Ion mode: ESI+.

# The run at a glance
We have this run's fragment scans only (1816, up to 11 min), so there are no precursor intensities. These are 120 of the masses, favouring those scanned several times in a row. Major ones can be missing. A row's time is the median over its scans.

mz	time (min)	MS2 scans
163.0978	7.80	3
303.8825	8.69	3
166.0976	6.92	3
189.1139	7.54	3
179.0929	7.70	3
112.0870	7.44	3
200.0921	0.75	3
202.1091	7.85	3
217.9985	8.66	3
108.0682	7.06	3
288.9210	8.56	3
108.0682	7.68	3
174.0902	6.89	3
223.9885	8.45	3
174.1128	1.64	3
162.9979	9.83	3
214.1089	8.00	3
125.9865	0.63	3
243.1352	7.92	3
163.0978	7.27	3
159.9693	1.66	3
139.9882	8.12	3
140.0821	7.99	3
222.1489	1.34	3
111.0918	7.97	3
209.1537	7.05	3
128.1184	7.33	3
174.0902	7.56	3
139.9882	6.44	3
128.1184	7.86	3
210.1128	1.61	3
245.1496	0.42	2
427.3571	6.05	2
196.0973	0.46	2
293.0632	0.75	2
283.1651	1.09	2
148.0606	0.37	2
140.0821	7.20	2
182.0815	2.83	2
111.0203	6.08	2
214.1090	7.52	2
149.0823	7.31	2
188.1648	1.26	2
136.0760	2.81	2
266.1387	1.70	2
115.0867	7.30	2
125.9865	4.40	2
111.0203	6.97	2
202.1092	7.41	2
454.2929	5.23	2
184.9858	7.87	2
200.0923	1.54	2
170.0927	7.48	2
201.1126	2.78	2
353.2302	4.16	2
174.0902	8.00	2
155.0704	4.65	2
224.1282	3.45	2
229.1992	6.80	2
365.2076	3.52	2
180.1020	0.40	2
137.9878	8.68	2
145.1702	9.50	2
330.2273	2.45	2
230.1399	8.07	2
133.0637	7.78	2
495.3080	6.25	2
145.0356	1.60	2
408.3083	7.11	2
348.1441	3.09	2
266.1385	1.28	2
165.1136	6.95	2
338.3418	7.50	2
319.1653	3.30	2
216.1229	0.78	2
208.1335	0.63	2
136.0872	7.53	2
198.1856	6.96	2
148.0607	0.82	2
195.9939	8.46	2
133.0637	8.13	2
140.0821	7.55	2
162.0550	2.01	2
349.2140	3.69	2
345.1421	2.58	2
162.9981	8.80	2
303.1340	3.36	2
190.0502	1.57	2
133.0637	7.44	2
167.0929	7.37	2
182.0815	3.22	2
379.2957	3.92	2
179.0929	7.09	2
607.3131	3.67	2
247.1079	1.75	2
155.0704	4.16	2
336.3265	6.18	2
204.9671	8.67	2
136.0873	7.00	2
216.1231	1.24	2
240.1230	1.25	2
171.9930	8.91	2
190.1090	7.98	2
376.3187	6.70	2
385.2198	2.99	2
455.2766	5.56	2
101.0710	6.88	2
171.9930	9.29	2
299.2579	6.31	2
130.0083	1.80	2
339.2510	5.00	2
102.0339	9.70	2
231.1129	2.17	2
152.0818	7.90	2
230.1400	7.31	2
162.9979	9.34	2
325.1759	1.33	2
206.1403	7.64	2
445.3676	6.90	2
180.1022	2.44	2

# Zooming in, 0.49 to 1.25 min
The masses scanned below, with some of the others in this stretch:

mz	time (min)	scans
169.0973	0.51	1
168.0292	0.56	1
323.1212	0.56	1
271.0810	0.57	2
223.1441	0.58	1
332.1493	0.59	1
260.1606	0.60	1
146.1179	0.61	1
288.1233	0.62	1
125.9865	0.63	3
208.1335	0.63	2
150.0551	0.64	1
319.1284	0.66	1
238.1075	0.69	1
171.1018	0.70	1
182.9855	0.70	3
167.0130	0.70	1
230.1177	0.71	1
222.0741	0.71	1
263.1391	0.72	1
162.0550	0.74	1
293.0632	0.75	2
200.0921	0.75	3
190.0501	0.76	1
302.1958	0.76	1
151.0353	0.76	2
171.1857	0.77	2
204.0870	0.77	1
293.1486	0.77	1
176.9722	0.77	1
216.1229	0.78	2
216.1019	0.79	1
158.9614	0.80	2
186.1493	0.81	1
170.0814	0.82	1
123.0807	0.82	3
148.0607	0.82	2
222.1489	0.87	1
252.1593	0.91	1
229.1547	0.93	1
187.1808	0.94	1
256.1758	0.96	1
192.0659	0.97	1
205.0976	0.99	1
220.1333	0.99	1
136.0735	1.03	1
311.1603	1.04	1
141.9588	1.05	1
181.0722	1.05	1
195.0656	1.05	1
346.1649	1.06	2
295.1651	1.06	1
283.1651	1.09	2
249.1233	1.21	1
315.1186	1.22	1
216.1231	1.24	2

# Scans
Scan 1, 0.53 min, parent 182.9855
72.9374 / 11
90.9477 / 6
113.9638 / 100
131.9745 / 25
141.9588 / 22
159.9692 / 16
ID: Likely inorganic or metal-containing ion.

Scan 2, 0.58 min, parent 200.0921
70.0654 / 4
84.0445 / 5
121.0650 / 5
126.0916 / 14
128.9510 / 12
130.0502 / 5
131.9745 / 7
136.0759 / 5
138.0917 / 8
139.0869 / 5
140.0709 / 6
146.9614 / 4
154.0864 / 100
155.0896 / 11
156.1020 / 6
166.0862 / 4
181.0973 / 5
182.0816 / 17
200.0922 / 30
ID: Tentative composition C9H14NO4+.
Peaks:
- m/z 70.0654 C4H8N+
- m/z 84.0445 C4H6NO+
- m/z 121.0650 C8H9O+ loss of CH5NO3
- m/z 126.0916 C7H12NO+ loss of C2H2O3
- m/z 130.0502 C5H8NO3+ loss of C4H6O
- m/z 136.0759 C8H10NO+ loss of CH2O2 + H2O
- m/z 138.0917 C8H12NO+ loss of CH2O3
- m/z 140.0709 C7H10NO2+ loss of C2H4O2
- m/z 154.0864 C8H12NO2+ loss of CH2O2
- m/z 156.1020 C8H14NO2+ loss of CO2
- m/z 182.0816 C9H12NO3+ loss of H2O
- m/z 200.0922 precursor

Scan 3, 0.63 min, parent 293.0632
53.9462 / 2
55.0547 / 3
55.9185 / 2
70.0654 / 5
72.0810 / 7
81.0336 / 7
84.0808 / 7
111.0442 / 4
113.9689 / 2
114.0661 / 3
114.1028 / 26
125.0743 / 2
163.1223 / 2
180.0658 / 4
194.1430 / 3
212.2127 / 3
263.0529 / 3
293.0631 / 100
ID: Losses from the precursor: CH2O to 263.0529. Low-mass fragments fit 114.1028 C5H12N3+, 114.0661 C4H8N3O+, 111.0442 C6H7O2+, 84.0808 C5H10N+, 81.0336 C5H5O+, 72.0810 C4H10N+, 70.0654 C4H8N+, 55.0547 C4H7+. Often a marker: 84.0808 (lysine or pipecolate immonium), 70.0654 (proline immonium); isomers are possible. Formula: undetermined. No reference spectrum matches.

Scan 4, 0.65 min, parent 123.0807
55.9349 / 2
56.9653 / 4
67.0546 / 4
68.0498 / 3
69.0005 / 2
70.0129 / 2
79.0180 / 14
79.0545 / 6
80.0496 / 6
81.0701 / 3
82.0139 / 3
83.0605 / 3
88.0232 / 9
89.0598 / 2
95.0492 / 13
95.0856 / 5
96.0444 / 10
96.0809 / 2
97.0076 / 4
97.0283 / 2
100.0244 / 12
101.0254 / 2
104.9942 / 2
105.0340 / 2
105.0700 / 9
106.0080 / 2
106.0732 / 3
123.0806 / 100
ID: Likely formula C8H10O ([M+H]+, ion C8H11O+).

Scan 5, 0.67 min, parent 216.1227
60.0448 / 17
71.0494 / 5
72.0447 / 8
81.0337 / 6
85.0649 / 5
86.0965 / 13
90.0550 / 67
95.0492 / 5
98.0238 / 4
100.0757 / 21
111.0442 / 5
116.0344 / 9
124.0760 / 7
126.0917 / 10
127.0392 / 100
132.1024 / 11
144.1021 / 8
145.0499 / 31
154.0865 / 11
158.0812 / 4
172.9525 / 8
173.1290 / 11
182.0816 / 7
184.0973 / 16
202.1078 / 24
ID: Tentative composition C10H18NO4+.
Peaks:
- m/z 60.0448 C2H6NO+
- m/z 71.0494 C4H7O+
- m/z 72.0447 C3H6NO+
- m/z 81.0337 C5H5O+
- m/z 85.0649 C5H9O+
- m/z 86.0965 C5H12N+
- m/z 90.0550 C3H8NO2+
- m/z 95.0492 C6H7O+
- m/z 98.0238 C4H4NO2+
- m/z 100.0757 C5H10NO+
- m/z 111.0442 C6H7O2+
- m/z 116.0344 C4H6NO3+
- m/z 124.0760 C7H10NO+ loss of C3H8O3
- m/z 126.0917 C7H12NO+ loss of C3H6O3
- m/z 127.0392 C6H7O3+ loss of C4H11NO
- m/z 132.1024 C6H14NO2+ loss of C4H4O2
- m/z 144.1021 C7H14NO2+ loss of C3H4O2
- m/z 145.0499 C6H9O4+ loss of C4H9N
- m/z 154.0865 C8H12NO2+ loss of C2H6O2
- m/z 158.0812 C7H12NO3+ loss of C3H6O
- m/z 182.0816 C9H12NO3+
- m/z 184.0973 C9H14NO3+ loss of CH4O
- m/z 202.1078 C9H16NO4+ loss of CH2

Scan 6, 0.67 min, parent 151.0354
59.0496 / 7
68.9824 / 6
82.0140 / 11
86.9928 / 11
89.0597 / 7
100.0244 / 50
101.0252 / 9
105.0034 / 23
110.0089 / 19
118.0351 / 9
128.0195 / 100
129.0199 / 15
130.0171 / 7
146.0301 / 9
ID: Reads as magnesium adduct ion (MgC5H7N2O2+).

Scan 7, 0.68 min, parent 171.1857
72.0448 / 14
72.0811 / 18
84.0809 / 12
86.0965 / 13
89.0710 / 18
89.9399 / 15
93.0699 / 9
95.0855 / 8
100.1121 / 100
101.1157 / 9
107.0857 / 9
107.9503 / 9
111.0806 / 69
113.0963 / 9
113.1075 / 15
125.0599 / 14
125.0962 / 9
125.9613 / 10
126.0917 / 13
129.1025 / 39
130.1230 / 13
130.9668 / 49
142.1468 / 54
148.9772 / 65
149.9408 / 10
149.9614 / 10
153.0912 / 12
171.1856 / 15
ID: Likely formula C10H22N2 ([M+H]+, ion C10H23N2+). Much of the strong signal is not assigned to this ion.

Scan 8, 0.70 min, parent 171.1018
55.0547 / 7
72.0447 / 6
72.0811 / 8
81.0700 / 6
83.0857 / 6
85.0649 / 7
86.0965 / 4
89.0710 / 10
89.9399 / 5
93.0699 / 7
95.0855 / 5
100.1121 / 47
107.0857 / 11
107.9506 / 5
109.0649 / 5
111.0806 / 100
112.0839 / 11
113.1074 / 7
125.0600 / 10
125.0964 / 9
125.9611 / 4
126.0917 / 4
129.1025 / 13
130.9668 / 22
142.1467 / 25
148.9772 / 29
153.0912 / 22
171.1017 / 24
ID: Losses from the precursor: H2O to 153.0912, C2H6O to 125.0600, C2H4O2 to 111.0806, CH2O2 + H2O to 107.0857. Low-mass fragments fit 129.1025 C6H13N2O+, 125.0964 C8H13O+, 125.0600 C7H9O2+, 113.1074 C6H13N2+, 111.0806 C7H11O+, 107.0857 C8H11+, 95.0855 C7H11+, 93.0699 C7H9+, 85.0649 C5H9O+, 83.0857 C6H11+, 81.0700 C6H9+, 55.0547 C4H7+. Formula: undetermined. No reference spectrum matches.

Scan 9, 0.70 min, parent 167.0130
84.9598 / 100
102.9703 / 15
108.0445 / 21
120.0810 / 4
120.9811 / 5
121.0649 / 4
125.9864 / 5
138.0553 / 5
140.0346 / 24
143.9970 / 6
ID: Reads as calcium adduct ion (CaC5H7N2O2+).

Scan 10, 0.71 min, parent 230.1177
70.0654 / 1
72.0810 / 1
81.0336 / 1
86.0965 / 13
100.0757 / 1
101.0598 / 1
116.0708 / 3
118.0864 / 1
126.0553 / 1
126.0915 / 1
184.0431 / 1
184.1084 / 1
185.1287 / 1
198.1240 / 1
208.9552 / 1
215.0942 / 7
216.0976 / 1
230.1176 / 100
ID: Ion formula C14H16NO2+; adduct and structure open.

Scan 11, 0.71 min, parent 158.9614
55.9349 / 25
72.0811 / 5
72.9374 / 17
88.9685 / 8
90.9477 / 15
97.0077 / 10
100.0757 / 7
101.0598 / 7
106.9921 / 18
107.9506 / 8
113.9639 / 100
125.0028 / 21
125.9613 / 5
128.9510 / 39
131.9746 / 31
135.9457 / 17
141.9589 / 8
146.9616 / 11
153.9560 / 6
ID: Likely salt cluster ion.

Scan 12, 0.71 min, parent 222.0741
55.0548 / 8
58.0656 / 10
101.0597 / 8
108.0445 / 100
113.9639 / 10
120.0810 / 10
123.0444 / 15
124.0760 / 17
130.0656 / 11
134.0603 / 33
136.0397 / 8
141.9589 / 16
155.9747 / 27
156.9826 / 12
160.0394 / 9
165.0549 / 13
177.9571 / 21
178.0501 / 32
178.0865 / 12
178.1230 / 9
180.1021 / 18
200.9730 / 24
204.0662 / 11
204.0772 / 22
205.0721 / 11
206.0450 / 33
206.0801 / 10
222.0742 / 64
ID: Ion formula C9H13NNaO4+; adduct and structure open. Another ion of the same compound would help confirm this.

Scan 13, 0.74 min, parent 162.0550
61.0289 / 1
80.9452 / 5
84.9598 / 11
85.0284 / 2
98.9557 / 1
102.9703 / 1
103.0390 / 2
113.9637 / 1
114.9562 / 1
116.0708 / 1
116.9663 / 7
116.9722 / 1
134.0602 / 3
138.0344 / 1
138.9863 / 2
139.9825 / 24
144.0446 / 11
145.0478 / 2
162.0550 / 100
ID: Tentative composition C9H8NO2+.

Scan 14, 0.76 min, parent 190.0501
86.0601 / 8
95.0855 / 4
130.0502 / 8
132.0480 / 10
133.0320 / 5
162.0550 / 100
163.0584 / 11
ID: [M+H]+ of C10H7NO3; best candidate, uncertain: Kynurenic acid, O=C(O)c1cc(=O)c2ccccc2[nH]1. Class: Quinolines and derivatives.
Chance of each structure for C10H7NO3 [M+H]+:
- Kynurenic acid, O=C(O)c1cc(=O)c2ccccc2[nH]1 55%
- 8-hydroxy-2-quinolinecarboxylic acid, O=C(O)c1ccc2cccc(O)c2n1 5%
- other 40%
Peaks:
- m/z 162.0550 C9H8NO2+ loss of CO

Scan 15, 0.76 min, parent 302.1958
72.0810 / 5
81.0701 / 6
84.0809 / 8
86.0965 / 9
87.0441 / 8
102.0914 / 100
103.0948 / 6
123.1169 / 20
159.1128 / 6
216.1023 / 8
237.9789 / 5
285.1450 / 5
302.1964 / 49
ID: [M+H]+ of C15H27NO5; best candidate, uncertain: CC1(C)CC(OC(=O)CCC(=O)O)CC(C)(C)N1CCO.
Chance of each structure for C15H27NO5 [M+H]+:
- CC1(C)CC(OC(=O)CCC(=O)O)CC(C)(C)N1CCO 61%
- CC1(C)CC(O)CC(C)(C)N1CCOC(=O)CCC(=O)O 5%
- CCON1C(C)(C)CC(OC(=O)CCC(=O)O)CC1(C)C 4%
- CC(O)N1C(C)(C)CC(OC(=O)CCC(=O)O)CC1(C)C 3%
- other 27%
Peaks:
- m/z 72.0810 C4H10N+
- m/z 81.0701 C6H9+
- m/z 84.0809 C5H10N+
- m/z 86.0965 C5H12N+
- m/z 87.0441 C4H7O2+
- m/z 102.0914 C5H12NO+
- m/z 123.1169 C9H15+
- m/z 302.1964 precursor

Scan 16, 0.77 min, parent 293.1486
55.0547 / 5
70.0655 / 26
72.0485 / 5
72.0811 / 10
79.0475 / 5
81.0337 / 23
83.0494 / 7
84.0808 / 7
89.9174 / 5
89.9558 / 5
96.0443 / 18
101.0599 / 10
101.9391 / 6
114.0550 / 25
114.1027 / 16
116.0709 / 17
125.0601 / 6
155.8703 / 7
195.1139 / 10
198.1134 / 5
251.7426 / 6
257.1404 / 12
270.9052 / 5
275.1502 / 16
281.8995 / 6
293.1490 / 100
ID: Low-mass fragments fit 125.0601 C7H9O2+, 116.0709 C5H10NO2+, 114.1027 C5H12N3+, 114.0550 C5H8NO2+, 101.0599 C5H9O2+, 96.0443 C5H6NO+, 84.0808 C5H10N+, 83.0494 C5H7O+, 81.0337 C5H5O+, 72.0811 C4H10N+, 70.0655 C4H8N+, 55.0547 C4H7+. Often a marker: 84.0808 (lysine or pipecolate immonium), 70.0655 (proline immonium); isomers are possible. Formula: undetermined. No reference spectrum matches.

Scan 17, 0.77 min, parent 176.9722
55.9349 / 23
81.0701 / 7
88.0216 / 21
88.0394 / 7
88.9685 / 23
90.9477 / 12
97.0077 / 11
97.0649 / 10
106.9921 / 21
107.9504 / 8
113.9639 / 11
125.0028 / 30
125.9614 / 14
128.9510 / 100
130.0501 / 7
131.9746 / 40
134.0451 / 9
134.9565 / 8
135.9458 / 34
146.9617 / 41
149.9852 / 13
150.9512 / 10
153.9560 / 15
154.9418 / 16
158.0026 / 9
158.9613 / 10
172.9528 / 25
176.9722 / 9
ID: Likely inorganic or metal-containing ion.

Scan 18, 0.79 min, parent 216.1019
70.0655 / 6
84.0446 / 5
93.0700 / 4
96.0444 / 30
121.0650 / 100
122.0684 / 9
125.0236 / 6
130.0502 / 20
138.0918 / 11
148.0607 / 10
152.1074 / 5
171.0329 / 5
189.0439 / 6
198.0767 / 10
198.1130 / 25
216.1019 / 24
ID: Tentative composition C13H14NO2+.
Peaks:
- m/z 70.0655 C4H8N+
- m/z 84.0446 C4H6NO+
- m/z 93.0700 C7H9+
- m/z 96.0444 C5H6NO+
- m/z 121.0650 C8H9O+ loss of C5H5NO
- m/z 216.1019 precursor

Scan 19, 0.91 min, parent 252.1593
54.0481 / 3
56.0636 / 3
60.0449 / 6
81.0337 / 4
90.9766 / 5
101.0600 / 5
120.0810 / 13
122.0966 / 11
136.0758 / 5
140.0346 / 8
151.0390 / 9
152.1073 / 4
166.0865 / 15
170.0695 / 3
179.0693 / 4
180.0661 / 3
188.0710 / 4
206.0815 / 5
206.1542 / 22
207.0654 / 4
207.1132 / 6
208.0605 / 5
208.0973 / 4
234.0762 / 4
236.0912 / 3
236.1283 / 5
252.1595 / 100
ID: Ion formula C14H22NO3+; adduct and structure open.
Peaks:
- m/z 60.0449 C2H6NO+
- m/z 81.0337 C5H5O+
- m/z 101.0600 C5H9O2+
- m/z 120.0810 C8H10N+
- m/z 122.0966 C8H12N+
- m/z 136.0758 C8H10NO+
- m/z 140.0346 C6H6NO3+
- m/z 151.0390 C8H7O3+
- m/z 152.1073 C9H14NO+
- m/z 166.0865 C9H12NO2+ loss of C5H10O
- m/z 180.0661 C9H10NO3+ loss of C5H12
- m/z 206.1542 C13H20NO+ loss of CH2O2
- m/z 208.0973 C11H14NO3+ loss of C3H8
- m/z 236.1283 C13H18NO3+ loss of CH4
- m/z 252.1595 precursor

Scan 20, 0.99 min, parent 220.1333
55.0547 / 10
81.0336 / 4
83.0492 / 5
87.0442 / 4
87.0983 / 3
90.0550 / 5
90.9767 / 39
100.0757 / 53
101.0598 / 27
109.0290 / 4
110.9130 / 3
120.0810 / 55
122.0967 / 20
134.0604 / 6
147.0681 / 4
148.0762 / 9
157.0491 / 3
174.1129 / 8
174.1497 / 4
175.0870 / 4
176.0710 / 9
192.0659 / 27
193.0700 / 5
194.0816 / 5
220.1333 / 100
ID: Ion formula C13H18NO2+; adduct and structure open.
Peaks:
- m/z 55.0547 C4H7+
- m/z 81.0336 C5H5O+
- m/z 83.0492 C5H7O+
- m/z 87.0442 C4H7O2+
- m/z 90.0550 C3H8NO2+
- m/z 100.0757 C5H10NO+
- m/z 101.0598 C5H9O2+
- m/z 109.0290 C6H5O2+
- m/z 120.0810 C8H10N+
- m/z 122.0967 C8H12N+ loss of C5H6O2
- m/z 134.0604 C8H8NO+ loss of C5H10O
- m/z 148.0762 C9H10NO+ loss of C4H8O
- m/z 176.0710 C10H10NO2+ loss of C3H8
- m/z 220.1333 precursor

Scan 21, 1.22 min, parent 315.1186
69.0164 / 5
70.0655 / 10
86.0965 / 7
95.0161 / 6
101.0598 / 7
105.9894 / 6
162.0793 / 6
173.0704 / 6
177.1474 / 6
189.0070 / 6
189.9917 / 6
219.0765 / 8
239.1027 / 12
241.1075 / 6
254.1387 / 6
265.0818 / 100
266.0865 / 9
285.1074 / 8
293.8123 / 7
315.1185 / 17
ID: Likely formula C13H18N2O7 ([M+H]+, ion C13H19N2O7+). Class: Carboxylic acids and derivatives.
Chance of each structure for C13H18N2O7 [M+H]+:
- COC1=C(NC(CO)C(=O)O)C=C(CO)CC1=NCC(=O)O (in silico) 11%
- other 89%
Peaks:
- m/z 70.0655 C4H8N+
- m/z 86.0965 C5H12N+
- m/z 101.0598 C5H9O2+
- m/z 173.0704 C10H9N2O+
- m/z 219.0765 C11H11N2O3+
- m/z 239.1027 C11H15N2O4+ loss of C2H4O3
- m/z 241.1075 C12H17O5+ loss of CH2N2O2
- m/z 265.0818 C12H13N2O5+
- m/z 315.1185 precursor

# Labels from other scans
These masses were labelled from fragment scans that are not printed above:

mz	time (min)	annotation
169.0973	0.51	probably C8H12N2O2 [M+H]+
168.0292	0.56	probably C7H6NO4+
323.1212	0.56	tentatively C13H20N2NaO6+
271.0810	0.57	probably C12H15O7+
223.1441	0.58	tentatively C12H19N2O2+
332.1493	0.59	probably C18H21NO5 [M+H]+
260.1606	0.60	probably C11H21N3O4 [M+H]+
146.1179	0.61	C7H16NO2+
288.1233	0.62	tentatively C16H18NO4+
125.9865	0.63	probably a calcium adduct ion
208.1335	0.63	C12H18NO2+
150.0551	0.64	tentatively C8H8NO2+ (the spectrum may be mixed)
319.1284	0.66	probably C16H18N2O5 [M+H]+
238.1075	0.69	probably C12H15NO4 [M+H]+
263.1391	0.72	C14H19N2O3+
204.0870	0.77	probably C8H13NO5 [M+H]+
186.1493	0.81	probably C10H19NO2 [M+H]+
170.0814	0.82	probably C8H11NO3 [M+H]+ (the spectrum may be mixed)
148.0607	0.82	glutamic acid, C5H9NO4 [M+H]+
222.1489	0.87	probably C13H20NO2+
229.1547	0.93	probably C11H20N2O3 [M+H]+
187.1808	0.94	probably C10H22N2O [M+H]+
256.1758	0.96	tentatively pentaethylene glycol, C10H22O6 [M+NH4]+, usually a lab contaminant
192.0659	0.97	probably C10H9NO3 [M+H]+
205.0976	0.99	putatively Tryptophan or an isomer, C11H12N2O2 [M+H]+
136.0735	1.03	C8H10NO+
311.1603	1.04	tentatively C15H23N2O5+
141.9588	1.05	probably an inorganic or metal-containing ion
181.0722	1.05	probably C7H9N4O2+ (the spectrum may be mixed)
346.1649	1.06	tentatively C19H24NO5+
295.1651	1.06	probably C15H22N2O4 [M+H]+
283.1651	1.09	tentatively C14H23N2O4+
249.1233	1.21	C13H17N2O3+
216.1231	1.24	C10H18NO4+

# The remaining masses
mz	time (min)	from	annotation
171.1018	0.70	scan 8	unknown
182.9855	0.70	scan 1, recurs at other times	probably an inorganic or metal-containing ion (perhaps background, or a peak's tail)
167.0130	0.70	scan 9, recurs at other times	probably a calcium adduct ion (perhaps background, or a peak's tail)
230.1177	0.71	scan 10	probably C14H16NO2+
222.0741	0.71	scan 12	probably C9H13NNaO4+
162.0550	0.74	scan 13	tentatively C9H8NO2+
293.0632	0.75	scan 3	unknown
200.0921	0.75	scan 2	tentatively C9H14NO4+
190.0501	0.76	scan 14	tentatively Kynurenic acid, C10H7NO3 [M+H]+
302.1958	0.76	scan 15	tentatively CC1(C)CC(OC(=O)CCC(=O)O)CC(C)(C)N1CCO, C15H27NO5 [M+H]+, usually a lab contaminant
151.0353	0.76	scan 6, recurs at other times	probably a magnesium adduct ion (perhaps background, or a peak's tail)
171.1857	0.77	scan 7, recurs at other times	probably C10H22N2 [M+H]+ (the spectrum may be mixed) (perhaps background, or a peak's tail)
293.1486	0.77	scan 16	unknown
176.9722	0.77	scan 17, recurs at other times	probably an inorganic or metal-containing ion (perhaps background, or a peak's tail)
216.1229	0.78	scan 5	tentatively C10H18NO4+
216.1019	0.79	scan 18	tentatively C13H14NO2+
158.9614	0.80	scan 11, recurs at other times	probably a salt cluster ion (perhaps background, or a peak's tail)
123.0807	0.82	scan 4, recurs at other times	probably C8H10O [M+H]+ (perhaps background, or a peak's tail)
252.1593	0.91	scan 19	C14H22NO3+
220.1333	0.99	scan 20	C13H18NO2+
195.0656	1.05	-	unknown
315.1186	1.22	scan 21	probably C13H18N2O7 [M+H]+